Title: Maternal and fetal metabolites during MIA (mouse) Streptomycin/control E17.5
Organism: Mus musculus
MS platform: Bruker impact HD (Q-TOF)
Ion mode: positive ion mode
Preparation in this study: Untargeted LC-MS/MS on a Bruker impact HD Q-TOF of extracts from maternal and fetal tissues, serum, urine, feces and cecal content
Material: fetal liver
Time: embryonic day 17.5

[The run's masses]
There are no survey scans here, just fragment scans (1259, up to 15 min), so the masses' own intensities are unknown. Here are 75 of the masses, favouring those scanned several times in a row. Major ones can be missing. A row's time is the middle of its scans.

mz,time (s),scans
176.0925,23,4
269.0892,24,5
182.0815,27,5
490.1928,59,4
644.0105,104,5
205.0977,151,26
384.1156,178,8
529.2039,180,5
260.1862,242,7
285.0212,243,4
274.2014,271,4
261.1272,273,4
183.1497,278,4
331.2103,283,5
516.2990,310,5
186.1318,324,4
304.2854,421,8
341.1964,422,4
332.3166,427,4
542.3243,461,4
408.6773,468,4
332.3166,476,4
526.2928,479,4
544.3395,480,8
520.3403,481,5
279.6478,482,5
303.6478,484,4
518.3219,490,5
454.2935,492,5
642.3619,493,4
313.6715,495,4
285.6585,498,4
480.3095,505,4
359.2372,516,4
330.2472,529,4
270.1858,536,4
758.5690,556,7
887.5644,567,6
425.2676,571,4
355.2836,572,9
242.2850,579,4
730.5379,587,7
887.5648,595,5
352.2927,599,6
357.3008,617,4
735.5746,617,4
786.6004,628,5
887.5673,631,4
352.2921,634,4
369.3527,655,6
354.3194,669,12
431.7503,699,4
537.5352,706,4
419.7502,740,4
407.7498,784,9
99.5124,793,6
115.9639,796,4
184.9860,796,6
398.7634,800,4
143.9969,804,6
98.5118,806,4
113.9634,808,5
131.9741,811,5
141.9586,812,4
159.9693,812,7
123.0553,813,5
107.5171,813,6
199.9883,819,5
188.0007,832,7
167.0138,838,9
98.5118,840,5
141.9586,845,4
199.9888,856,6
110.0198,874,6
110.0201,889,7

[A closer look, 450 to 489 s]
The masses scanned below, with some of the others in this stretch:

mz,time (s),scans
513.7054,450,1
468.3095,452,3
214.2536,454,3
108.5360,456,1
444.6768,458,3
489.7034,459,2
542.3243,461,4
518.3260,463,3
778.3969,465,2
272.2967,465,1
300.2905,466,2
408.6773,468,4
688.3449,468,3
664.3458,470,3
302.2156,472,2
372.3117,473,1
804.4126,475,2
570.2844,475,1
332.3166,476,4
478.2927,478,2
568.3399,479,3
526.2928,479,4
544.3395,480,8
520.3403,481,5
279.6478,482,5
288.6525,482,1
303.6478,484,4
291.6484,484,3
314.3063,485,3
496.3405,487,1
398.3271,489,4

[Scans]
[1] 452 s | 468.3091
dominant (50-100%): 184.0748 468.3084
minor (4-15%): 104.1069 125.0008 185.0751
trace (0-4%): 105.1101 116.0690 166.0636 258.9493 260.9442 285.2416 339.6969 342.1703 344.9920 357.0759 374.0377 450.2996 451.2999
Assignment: Lipid: LPC 14:0 (C22H46NO7P, [M+H]+).
Assigned peaks: 468.3084 precursor; 450.2996 C22H45NO6P+ (loss of H2O); 285.2416 C17H33O3+ (loss of C5H14NO4P); 125.0008 C2H6O4P+; 104.1069 C5H14NO+

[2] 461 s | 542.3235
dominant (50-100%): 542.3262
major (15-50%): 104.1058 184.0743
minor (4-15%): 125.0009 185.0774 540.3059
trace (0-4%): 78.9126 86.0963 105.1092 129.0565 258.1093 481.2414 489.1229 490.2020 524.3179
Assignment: Fragments are those of a lysophosphatidylcholine. Mass fits LPC 20:5, C28H48NO7P, as [M+H]+.
Assigned peaks: 542.3262 precursor; 524.3179 C28H47NO6P+ (loss of H2O); 258.1093 C8H21NO6P+; 184.0743 C5H15NO4P+; 125.0009 C2H6O4P+; 86.0963 C5H12N+

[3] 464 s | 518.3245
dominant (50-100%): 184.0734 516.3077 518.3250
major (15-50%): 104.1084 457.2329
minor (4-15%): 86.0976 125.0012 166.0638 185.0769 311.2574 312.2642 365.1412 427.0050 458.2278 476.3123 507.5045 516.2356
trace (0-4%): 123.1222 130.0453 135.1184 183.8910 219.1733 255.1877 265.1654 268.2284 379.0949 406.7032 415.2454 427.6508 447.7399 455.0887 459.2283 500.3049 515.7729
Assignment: Lipid: LPC 18:3 (C26H48NO7P, [M+H]+).
Assigned peaks: 518.3250 precursor; 476.3123 C24H47NO6P+ (loss of C2H2O); 311.2574 C19H35O3+; 184.0734 C5H15NO4P+; 166.0638 C5H13NO3P+; 125.0012 C2H6O4P+; 104.1084 C5H14NO+; 86.0976 C5H12N+

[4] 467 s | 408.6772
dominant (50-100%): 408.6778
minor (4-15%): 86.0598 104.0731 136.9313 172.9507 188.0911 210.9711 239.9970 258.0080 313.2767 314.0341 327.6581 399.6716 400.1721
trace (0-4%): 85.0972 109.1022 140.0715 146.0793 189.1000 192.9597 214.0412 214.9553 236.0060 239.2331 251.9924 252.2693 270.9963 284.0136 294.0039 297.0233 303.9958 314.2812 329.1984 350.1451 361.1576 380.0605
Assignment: Low-mass fragments fit 109.1022 C8H13+, 86.0598 C4H8NO+.

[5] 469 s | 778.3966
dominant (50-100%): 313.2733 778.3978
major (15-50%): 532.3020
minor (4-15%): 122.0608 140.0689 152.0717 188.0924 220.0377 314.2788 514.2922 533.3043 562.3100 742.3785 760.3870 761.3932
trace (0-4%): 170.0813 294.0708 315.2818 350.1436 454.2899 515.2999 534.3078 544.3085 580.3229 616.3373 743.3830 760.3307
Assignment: Mass differences fit H2O to 760.3870, 2 H2O to 742.3785. Low-mass fragments fit 152.0717 C8H10NO2+.

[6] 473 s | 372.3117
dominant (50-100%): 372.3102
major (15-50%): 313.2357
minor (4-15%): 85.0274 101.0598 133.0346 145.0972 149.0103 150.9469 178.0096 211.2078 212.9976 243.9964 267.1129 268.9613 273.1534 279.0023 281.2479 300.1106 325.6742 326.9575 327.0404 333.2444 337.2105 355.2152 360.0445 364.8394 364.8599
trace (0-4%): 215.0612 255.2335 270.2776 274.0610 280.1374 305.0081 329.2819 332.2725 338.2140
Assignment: Best ion formula, uncertain: C21H42NO4+.

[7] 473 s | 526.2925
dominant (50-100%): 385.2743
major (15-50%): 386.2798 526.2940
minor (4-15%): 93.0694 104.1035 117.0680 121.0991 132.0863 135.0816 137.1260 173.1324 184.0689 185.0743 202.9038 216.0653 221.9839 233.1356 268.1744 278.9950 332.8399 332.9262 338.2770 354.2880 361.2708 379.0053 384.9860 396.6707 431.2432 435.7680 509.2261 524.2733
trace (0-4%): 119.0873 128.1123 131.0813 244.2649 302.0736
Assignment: The ion is C27H45NO7P+.
Assigned peaks: 526.2940 precursor; 385.2743 C25H37O3+ (loss of C2H8NO4P); 173.1324 C13H17+; 135.0816 C9H11O+; 93.0694 C7H9+

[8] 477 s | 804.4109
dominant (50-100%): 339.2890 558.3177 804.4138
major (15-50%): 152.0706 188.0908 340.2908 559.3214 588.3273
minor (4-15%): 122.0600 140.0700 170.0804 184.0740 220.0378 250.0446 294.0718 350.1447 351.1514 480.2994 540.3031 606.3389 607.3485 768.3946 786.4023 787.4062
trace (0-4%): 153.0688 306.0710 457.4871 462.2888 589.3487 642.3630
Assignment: Mass differences fit H2O to 786.4023, 2 H2O to 768.3946.

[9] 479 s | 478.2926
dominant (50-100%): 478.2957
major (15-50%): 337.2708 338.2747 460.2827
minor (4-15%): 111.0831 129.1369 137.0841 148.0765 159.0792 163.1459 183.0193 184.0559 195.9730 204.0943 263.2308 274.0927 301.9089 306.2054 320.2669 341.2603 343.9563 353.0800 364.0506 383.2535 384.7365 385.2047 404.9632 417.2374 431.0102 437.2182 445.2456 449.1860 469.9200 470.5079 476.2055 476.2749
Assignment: Level 3: LPE 18:2 | C23H44NO7P | [M+H]+.
Assigned peaks: 478.2957 precursor; 460.2827 C23H43NO6P+ (loss of H2O); 383.2535 C18H40O6P+ (loss of C5H5NO); 148.0765 C9H10NO+

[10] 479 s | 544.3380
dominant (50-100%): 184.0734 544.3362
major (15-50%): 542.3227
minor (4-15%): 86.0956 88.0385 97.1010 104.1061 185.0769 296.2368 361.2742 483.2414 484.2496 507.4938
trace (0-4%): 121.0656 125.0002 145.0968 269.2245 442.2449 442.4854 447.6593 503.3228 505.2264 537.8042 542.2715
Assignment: Lipid: LPC 20:4 (C28H50NO7P, [M+H]+).
Assigned peaks: 544.3362 precursor; 361.2742 C23H37O3+ (loss of C5H14NO4P); 184.0734 C5H15NO4P+; 104.1061 C5H14NO+; 97.1010 C7H13+; 88.0385 C3H6NO2+; 86.0956 C5H12N+

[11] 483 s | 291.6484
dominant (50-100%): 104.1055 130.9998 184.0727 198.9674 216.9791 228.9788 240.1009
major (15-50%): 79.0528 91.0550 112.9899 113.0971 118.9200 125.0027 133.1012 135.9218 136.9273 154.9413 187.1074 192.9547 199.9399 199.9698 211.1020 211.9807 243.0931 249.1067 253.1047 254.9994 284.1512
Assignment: Low-mass fragments fit 91.0550 C7H7+. Commonly read as 91.0550 (benzyl or tropylium), though other structures fit.

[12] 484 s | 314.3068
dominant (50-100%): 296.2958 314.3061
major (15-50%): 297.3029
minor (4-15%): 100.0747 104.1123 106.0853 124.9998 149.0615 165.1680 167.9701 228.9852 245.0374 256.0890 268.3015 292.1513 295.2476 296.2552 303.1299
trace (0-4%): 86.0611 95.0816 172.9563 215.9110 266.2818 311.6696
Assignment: C19H40NO2+; most likely C19H39NO2 as [M+H]+. No structure assigned. A better scan would help confirm this.
Assigned peaks: 314.3061 precursor; 296.2958 C19H38NO+ (loss of H2O); 268.3015 C18H38N+ (loss of CH2O2); 106.0853 C4H12NO2+; 100.0747 C5H10NO+

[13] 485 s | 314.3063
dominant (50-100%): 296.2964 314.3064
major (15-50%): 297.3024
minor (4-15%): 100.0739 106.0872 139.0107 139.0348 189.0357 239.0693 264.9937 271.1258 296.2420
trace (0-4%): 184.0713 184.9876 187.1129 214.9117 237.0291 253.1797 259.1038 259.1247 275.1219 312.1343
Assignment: C19H40NO2+; most likely C19H39NO2 as [M+H]+. No structure assigned.
Assigned peaks: 314.3064 precursor; 296.2964 C19H38NO+ (loss of H2O); 106.0872 C4H12NO2+

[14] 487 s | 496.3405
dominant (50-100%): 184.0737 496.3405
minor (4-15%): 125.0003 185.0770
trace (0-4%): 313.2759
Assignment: The ion is C24H51NO7P+.
Assigned peaks: 496.3405 precursor; 184.0737 C5H15NO4P+; 125.0003 C2H6O4P+

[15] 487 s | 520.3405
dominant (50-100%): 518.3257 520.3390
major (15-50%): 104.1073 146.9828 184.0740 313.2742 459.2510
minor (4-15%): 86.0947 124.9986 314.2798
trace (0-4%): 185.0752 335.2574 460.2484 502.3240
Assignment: The ion is C26H51NO7P+.

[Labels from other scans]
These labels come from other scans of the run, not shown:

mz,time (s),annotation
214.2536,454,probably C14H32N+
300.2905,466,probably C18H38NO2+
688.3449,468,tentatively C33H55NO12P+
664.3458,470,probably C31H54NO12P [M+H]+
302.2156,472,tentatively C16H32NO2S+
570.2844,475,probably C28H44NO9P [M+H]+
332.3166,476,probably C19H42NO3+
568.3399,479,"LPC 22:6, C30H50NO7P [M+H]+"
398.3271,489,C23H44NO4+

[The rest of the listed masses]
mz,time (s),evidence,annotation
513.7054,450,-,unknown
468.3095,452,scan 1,"LPC 14:0, C22H46NO7P [M+H]+"
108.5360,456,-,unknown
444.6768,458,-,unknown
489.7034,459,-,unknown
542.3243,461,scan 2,"LPC 20:5, C28H48NO7P [M+H]+"
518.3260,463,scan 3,"LPC 18:3, C26H48NO7P [M+H]+"
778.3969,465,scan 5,unknown
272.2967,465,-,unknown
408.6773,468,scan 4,unknown
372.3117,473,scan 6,tentatively C21H42NO4+
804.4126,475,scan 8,unknown
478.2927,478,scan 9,"LPE 18:2, C23H44NO7P [M+H]+"
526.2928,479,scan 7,C27H45NO7P+
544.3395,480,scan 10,"LPC 20:4, C28H50NO7P [M+H]+"
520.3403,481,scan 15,probably C26H51NO7P+
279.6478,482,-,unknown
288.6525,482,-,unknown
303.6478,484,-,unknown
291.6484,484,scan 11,unknown
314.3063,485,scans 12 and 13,probably C19H39NO2 [M+H]+
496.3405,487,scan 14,C24H51NO7P+